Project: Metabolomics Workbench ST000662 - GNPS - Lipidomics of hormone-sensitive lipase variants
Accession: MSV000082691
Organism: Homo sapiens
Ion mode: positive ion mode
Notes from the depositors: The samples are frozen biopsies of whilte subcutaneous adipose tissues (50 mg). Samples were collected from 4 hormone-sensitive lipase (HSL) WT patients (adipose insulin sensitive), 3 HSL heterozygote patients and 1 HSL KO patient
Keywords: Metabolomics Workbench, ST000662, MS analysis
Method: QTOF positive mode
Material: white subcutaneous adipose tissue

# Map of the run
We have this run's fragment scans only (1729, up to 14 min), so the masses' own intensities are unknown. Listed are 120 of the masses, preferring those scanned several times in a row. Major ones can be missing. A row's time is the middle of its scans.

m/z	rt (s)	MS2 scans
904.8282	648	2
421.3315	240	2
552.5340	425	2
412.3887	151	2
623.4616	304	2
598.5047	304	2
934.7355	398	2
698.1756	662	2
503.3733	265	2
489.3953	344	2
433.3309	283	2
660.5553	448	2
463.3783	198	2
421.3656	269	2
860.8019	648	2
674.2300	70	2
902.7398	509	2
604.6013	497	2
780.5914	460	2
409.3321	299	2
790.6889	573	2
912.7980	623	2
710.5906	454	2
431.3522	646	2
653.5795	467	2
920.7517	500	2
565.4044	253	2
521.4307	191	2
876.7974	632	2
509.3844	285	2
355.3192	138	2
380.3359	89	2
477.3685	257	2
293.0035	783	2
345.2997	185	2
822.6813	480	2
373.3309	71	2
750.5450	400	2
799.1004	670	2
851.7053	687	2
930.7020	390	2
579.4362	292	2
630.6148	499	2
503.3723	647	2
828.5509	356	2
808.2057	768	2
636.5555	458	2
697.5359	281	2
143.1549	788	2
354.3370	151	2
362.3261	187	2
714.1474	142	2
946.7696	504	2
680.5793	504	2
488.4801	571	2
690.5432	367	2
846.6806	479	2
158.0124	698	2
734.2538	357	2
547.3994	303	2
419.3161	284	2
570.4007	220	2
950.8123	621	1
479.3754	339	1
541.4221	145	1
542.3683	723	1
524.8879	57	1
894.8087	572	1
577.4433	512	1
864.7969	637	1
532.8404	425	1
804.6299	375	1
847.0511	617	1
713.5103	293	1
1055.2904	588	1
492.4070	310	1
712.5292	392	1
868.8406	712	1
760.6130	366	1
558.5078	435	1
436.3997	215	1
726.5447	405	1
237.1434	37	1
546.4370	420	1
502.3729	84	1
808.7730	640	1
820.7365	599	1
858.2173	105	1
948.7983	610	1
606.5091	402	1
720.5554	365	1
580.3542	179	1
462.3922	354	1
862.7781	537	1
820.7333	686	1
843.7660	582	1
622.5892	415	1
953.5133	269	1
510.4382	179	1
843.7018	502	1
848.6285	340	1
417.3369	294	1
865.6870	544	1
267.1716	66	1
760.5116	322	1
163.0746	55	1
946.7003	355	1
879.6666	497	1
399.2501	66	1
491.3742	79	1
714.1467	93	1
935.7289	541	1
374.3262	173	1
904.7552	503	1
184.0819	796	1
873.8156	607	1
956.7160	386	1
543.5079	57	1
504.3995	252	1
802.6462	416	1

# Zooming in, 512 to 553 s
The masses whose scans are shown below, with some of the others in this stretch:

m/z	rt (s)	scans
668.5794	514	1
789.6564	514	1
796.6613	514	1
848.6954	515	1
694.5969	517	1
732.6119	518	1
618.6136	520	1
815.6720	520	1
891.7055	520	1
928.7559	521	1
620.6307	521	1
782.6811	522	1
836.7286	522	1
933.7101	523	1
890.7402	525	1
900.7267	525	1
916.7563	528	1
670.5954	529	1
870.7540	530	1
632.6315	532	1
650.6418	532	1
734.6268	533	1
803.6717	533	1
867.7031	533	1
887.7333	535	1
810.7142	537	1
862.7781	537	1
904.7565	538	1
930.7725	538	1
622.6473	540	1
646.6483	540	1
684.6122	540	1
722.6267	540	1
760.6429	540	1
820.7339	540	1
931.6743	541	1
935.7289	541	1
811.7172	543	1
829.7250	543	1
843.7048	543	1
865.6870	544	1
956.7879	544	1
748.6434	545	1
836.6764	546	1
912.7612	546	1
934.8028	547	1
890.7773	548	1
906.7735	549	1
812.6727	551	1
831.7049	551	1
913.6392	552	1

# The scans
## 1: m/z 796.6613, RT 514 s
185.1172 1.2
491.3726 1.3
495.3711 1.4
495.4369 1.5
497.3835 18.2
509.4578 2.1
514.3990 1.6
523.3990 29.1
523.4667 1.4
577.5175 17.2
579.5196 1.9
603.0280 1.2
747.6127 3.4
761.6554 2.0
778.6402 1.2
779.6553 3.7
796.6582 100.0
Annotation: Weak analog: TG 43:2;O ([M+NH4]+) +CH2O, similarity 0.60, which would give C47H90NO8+.

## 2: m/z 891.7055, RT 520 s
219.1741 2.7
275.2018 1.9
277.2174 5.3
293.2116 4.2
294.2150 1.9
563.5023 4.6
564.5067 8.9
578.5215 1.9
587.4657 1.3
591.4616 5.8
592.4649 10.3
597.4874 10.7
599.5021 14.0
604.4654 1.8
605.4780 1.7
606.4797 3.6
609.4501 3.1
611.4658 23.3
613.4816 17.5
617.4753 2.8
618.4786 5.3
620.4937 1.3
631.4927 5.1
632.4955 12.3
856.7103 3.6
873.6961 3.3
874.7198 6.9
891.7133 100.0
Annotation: Ion formula probably C55H96NaO7+.
Peak assignments:
  219.1741 C15H23O+
  275.2018 C18H27O2+
  277.2174 C18H29O2+
  293.2116 C18H29O3+
  873.6961 C55H94NaO6+
  891.7133 C55H96NaO7+ (precursor)

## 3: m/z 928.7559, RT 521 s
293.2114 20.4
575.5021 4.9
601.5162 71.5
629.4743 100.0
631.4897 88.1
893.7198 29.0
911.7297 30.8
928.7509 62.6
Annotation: C57H98O8, [M+NH4]+: TG 54:6;O2 or an isomer (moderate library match). Belongs to triacylglycerol.
Peak assignments:
  293.2114 C18H29O3+
  601.5162 C39H69O4+
  629.4743 C39H65O6+
  631.4897 C39H67O6+
  928.7509 C57H102NO8+ (precursor)

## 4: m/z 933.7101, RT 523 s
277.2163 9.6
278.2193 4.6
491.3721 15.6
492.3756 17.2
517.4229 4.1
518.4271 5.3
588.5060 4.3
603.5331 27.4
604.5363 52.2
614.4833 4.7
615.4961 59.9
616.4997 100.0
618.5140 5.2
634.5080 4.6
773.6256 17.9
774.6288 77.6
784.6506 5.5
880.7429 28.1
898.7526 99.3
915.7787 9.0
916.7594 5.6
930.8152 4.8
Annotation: Elutes with scan 3, and the two masses fit one molecule, C57H98O8, as [M+NH4]+ there and [M+Na]+ here. So this ion is probably C57H98NaO8+.

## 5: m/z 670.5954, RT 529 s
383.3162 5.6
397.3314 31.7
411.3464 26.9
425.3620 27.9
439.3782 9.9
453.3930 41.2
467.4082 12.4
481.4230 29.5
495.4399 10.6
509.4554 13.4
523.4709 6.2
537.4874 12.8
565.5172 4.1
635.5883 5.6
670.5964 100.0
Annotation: Lipid: TG 37:0 (C40H76O6, [M+NH4]+).
Peak assignments:
  383.3162 C23H43O4+
  397.3314 C24H45O4+
  411.3464 C25H47O4+
  425.3620 C26H49O4+
  439.3782 C27H51O4+
  453.3930 C28H53O4+
  467.4082 C29H55O4+
  481.4230 C30H57O4+
  495.4399 C31H59O4+
  509.4554 C32H61O4+
  523.4709 C33H63O4+
  537.4874 C34H65O4+
  565.5172 C36H69O4+
  670.5964 C40H80NO6+ (precursor)

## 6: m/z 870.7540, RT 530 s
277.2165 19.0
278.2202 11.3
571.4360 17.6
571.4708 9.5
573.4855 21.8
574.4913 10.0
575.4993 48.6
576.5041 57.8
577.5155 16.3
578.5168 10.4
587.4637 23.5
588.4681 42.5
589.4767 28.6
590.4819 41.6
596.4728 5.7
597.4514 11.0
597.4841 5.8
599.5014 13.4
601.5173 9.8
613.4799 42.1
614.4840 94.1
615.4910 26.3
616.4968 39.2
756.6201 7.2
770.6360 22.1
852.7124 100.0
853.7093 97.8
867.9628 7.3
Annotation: Formula only (level 4): ion C55H100NO6+; adduct uncertain.
Peak assignments:
  277.2165 C18H29O2+
  571.4360 C36H59O5+
  571.4708 C37H63O4+
  573.4855 C37H65O4+
  578.5168 C36H68NO4+
  587.4637 C37H63O5+
  590.4819 C36H64NO5+
  599.5014 C39H67O4+
  601.5173 C39H69O4+
  613.4799 C39H65O5+
  616.4968 C38H66NO5+
  756.6201 C47H82NO6+

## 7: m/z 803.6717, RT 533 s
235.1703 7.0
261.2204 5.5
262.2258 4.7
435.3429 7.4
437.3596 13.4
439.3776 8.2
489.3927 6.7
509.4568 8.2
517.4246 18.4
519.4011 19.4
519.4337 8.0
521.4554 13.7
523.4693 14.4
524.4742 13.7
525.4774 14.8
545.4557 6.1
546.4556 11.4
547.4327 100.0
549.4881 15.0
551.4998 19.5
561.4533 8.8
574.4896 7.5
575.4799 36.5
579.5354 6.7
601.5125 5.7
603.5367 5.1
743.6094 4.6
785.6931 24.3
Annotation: Ion formula probably C50H91O7+. Another ion of the same compound would help confirm this. (p = 0.55).
Peak assignments:
  235.1703 C15H23O2+
  261.2204 C18H29O+
  439.3776 C27H51O4+
  489.3927 C31H53O4+
  509.4568 C32H61O4+
  517.4246 C33H57O4+
  521.4554 C33H61O4+
  523.4693 C33H63O4+
  545.4557 C35H61O4+
  547.4327 C34H59O5+
  549.4881 C35H65O4+
  561.4533 C35H61O5+
  579.5354 C37H71O4+
  603.5367 C39H71O4+

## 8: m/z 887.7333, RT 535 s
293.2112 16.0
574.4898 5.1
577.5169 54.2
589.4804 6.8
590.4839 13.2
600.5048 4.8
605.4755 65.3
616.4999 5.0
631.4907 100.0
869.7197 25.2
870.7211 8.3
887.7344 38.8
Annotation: Ion formula probably C55H99O8+.
Peak assignments:
  293.2112 C18H29O3+
  577.5169 C37H69O4+
  589.4804 C37H65O5+
  605.4755 C37H65O6+
  631.4907 C39H67O6+
  869.7197 C55H97O7+
  887.7344 C55H99O8+ (precursor)

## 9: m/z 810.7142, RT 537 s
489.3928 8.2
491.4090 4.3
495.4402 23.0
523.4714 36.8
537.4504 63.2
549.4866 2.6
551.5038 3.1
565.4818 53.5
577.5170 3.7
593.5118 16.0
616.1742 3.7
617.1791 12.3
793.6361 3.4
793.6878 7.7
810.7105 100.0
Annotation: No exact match. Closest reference: TG 46:1 ([M+NH4]+ 794.7232), shifted by +15.9949 (+O). Likely C49H92O7, observed as [M+NH4]+. The formula is firmer than the structure.
Peak assignments:
  495.4402 C31H59O4+
  523.4714 C33H63O4+
  537.4504 C33H61O5+
  549.4866 C35H65O4+
  565.4818 C35H65O5+
  577.5170 C37H69O4+
  593.5118 C37H69O5+
  810.7105 C49H96NO7+ (precursor)

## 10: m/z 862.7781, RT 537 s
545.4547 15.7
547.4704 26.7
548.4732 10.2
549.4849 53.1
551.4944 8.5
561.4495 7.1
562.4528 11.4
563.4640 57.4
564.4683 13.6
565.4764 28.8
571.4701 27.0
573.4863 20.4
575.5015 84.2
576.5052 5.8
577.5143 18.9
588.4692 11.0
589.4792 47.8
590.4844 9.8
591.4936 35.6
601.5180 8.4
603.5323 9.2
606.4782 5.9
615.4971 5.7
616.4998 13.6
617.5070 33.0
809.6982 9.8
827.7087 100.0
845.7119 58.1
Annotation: Ion formula probably C54H104NO6+.

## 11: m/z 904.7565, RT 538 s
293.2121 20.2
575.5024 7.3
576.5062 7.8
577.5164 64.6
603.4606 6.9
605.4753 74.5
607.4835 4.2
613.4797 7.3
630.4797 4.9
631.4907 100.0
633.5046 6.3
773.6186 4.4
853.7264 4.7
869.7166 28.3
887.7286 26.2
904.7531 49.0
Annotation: Composition C55H102NO8+; not identified further. (p = 0.99). Class: Glycerolipids.
Peak assignments:
  293.2121 C18H29O3+
  575.5024 C37H67O4+
  577.5164 C37H69O4+
  603.4606 C37H63O6+
  605.4753 C37H65O6+
  631.4907 C39H67O6+
  887.7286 C55H99O8+
  904.7531 C55H102NO8+ (precursor)

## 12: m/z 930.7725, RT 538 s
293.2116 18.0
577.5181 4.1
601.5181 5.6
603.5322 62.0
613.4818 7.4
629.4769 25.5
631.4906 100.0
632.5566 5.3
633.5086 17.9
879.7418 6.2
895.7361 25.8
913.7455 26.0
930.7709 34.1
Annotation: Ion formula probably C57H104NO8+.
Peak assignments:
  293.2116 C18H29O3+
  577.5181 C37H69O4+
  601.5181 C39H69O4+
  603.5322 C39H71O4+
  613.4818 C39H65O5+
  629.4769 C39H65O6+
  631.4906 C39H67O6+
  633.5086 C39H69O6+
  895.7361 C57H99O7+
  913.7455 C57H101O8+
  930.7709 C57H104NO8+ (precursor)

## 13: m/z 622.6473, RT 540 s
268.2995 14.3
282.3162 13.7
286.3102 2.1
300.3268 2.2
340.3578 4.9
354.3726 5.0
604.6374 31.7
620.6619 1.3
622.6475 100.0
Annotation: Likely formula C41H83NO2 ([M+H]+, ion C41H84NO2+). (p = 0.98).
Peak assignments:
  268.2995 C18H38N+
  282.3162 C19H40N+
  286.3102 C18H40NO+
  300.3268 C19H42NO+
  340.3578 C22H46NO+
  354.3726 C23H48NO+
  604.6374 C41H82NO+
  622.6475 C41H84NO2+ (precursor)
Ranked candidates for C41H83NO2 [M+H]+:
  CCCCCCCCCCCCCCCCCCCCCCC(=O)NC(C)C(O)CCCCCCCCCCCCCCC (in silico): 0.11
  other: 0.89

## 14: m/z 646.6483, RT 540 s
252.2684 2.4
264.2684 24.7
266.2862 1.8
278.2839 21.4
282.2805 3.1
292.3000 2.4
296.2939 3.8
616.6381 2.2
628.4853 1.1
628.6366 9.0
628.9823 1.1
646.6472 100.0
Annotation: Lipid: Cer 43:1;O2 (C43H85NO3, [M+H-H2O]+).
Peak assignments:
  252.2684 C17H34N+
  264.2684 C18H34N+
  266.2862 C18H36N+
  278.2839 C19H36N+
  282.2805 C18H36NO+
  292.3000 C20H38N+
  296.2939 C19H38NO+
  616.6381 C42H82NO+
  628.6366 C43H82NO+
  646.6472 C43H84NO2+ (precursor)

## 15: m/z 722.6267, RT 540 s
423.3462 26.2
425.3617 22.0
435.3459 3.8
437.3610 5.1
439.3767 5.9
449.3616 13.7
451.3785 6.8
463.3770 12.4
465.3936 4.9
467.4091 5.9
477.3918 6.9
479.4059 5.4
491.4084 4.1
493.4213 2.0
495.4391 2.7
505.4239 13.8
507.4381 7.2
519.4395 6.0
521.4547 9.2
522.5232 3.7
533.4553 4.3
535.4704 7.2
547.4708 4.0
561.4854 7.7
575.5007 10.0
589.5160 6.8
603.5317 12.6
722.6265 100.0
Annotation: [M+NH4]+ of TG 41:2, C44H80O6 (rule-based lipid annotation).
Peak assignments:
  423.3462 C26H47O4+
  425.3617 C26H49O4+
  435.3459 C27H47O4+
  437.3610 C27H49O4+
  439.3767 C27H51O4+
  449.3616 C28H49O4+
  451.3785 C28H51O4+
  463.3770 C29H51O4+
  465.3936 C29H53O4+
  467.4091 C29H55O4+
  477.3918 C30H53O4+
  491.4084 C31H55O4+
  495.4391 C31H59O4+
  505.4239 C32H57O4+
  507.4381 C32H59O4+
  519.4395 C33H59O4+
  521.4547 C33H61O4+
  522.5232 C34H68NO2+
  533.4553 C34H61O4+
  535.4704 C34H63O4+
  547.4708 C35H63O4+
  561.4854 C36H65O4+
  575.5007 C37H67O4+
  589.5160 C38H69O4+
  603.5317 C39H71O4+
  722.6265 C44H84NO6+ (precursor)

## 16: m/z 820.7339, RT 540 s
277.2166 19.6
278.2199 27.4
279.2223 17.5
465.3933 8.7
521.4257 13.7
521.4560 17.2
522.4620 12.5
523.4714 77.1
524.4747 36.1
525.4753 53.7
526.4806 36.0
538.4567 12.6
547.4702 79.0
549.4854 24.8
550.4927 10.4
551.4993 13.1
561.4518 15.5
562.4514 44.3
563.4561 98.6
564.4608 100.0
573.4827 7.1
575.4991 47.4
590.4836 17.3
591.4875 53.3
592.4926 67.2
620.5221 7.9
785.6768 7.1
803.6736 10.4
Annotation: Ion formula probably C51H98NO6+. (p = 0.85). Class: Glycerolipids.
Peak assignments:
  277.2166 C18H29O2+
  465.3933 C29H53O4+
  521.4560 C33H61O4+
  523.4714 C33H63O4+
  526.4806 C32H64NO4+
  547.4702 C35H63O4+
  549.4854 C35H65O4+
  563.4561 C34H61NO5+•
  564.4608 C34H62NO5+
  591.4875 C36H65NO5+•
  592.4926 C36H66NO5+
  620.5221 C38H70NO5+

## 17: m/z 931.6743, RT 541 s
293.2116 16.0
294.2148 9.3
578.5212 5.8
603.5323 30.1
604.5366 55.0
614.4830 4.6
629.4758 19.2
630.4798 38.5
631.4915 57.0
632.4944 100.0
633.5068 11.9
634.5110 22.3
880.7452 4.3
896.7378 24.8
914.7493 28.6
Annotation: Ion formula probably C57H96KO7+.
Peak assignments:
  293.2116 C18H29O3+
  603.5323 C39H71O4+
  604.5366 C41H73K+•
  630.4798 C41H67KO2+•
  631.4915 C39H67O6+
  632.4944 C41H69KO2+•
  633.5068 C39H69O6+
  634.5110 C41H71KO2+•

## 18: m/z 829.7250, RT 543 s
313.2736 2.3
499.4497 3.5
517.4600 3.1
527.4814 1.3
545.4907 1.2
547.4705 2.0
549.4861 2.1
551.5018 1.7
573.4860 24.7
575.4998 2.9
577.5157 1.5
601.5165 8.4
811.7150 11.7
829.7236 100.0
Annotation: Likely formula C53H96O6 ([M+H]+, ion C53H97O6+). (p = 0.97). Class: Glycerolipids.
Peak assignments:
  313.2736 C19H37O3+
  499.4497 C34H59O2+
  517.4600 C34H61O3+
  527.4814 C36H63O2+
  545.4907 C36H65O3+
  547.4705 C35H63O4+
  549.4861 C35H65O4+
  551.5018 C35H67O4+
  573.4860 C37H65O4+
  577.5157 C37H69O4+
  601.5165 C39H69O4+
  811.7150 C53H95O5+
  829.7236 C53H97O6+ (precursor)

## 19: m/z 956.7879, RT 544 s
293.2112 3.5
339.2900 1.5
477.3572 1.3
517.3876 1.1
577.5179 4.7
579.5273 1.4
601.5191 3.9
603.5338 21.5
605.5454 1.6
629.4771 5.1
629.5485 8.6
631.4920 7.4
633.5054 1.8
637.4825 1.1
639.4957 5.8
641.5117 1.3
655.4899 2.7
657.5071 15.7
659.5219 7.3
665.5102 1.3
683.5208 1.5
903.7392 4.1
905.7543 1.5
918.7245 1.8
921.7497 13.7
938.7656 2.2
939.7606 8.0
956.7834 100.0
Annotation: Ion formula probably C57H107NNaO8+. Another ion of the same compound would help confirm this. (p = 0.89).
Peak assignments:
  293.2112 C18H29O3+
  339.2900 C21H39O3+
  605.5454 C37H74NaO4+
  629.4771 C37H66NaO6+
  639.4957 C39H68NaO5+
  641.5117 C39H70NaO5+
  655.4899 C39H68NaO6+
  657.5071 C39H70NaO6+
  683.5208 C41H72NaO6+
  939.7606 C57H104NaO8+
  956.7834 C57H107NNaO8+ (precursor)

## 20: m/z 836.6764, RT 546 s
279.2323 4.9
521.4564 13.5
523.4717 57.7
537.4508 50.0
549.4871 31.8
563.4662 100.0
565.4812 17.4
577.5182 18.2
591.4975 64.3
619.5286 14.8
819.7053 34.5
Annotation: Ion formula probably C53H90NO6+.
Peak assignments:
  279.2323 C18H31O2+
  521.4564 C33H61O4+
  523.4717 C33H63O4+
  537.4508 C33H61O5+
  549.4871 C35H65O4+
  563.4662 C35H63O5+
  565.4812 C35H65O5+
  577.5182 C37H69O4+
  591.4975 C37H67O5+
  619.5286 C39H71O5+

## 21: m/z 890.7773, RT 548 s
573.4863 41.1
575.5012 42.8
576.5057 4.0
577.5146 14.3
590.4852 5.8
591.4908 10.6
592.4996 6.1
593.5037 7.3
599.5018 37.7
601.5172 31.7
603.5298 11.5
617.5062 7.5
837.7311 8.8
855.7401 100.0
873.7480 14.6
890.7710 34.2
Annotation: Likely formula C55H100O7 ([M+NH4]+, ion C55H104NO7+). (p = 0.97). Class: Glycerolipids.
Peak assignments:
  573.4863 C37H65O4+
  575.5012 C37H67O4+
  601.5172 C39H69O4+
  837.7311 C55H97O5+
  855.7401 C55H99O6+

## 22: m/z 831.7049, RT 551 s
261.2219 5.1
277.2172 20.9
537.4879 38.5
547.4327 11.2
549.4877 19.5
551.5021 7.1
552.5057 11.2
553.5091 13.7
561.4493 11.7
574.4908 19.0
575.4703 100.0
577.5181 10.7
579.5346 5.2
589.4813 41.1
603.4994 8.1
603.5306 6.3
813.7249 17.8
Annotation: Ion formula probably C50H96NaO7+. Another ion of the same compound would help confirm this. (p = 0.63).
Peak assignments:
  261.2219 C18H29O+
  277.2172 C18H29O2+
  547.4327 C32H60NaO5+
  561.4493 C33H62NaO5+
  589.4813 C35H66NaO5+
  603.4994 C36H68NaO5+
  603.5306 C37H72NaO4+

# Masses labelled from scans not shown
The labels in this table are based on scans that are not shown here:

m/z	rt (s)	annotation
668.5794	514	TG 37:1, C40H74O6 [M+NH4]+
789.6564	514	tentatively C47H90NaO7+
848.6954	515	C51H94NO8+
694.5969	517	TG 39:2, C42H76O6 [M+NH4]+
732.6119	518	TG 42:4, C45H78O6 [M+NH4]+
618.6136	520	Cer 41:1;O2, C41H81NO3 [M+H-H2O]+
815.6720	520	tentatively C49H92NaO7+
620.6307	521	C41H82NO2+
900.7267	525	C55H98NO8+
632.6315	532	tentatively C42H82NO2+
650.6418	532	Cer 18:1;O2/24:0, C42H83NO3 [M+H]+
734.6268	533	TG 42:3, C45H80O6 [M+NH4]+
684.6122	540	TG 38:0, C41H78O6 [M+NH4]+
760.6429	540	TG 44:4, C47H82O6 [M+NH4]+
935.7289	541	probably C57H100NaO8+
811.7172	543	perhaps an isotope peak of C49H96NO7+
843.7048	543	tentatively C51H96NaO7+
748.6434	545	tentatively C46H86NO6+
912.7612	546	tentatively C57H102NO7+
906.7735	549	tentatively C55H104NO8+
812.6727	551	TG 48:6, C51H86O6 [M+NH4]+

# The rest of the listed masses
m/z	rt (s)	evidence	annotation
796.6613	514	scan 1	not assigned
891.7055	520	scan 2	tentatively C55H96NaO7+
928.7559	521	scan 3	tentatively TG 54:6;O2 or an isomer, C57H98O8 [M+NH4]+
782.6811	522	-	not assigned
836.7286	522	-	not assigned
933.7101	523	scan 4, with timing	probably [M+Na]+ of the molecule that gives 928.7559 (tentatively TG 54:6;O2 or an isomer)
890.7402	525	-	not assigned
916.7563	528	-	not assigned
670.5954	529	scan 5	TG 37:0, C40H76O6 [M+NH4]+
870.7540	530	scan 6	C55H100NO6+
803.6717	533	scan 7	tentatively C50H91O7+
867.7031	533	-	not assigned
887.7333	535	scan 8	tentatively C55H99O8+
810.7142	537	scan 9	probably C49H92O7 [M+NH4]+
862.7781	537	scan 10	tentatively C54H104NO6+
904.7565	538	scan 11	C55H102NO8+
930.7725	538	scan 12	tentatively C57H104NO8+
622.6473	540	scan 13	probably C41H83NO2 [M+H]+
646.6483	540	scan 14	Cer 43:1;O2, C43H85NO3 [M+H-H2O]+
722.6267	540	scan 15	TG 41:2, C44H80O6 [M+NH4]+
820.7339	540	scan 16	tentatively C51H98NO6+
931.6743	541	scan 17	tentatively C57H96KO7+
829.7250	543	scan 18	probably C53H96O6 [M+H]+
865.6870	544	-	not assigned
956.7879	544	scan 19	tentatively C57H107NNaO8+
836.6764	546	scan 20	tentatively C53H90NO6+
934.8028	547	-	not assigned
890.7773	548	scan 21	probably C55H100O7 [M+NH4]+
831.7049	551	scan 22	tentatively C50H96NaO7+
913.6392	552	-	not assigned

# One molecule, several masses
- At 521 s, 2 masses probably come from one molecule, tentatively TG 54:6;O2 or an isomer (C57H98O8): 928.7559 [M+NH4]+ and 933.7101 [M+Na]+.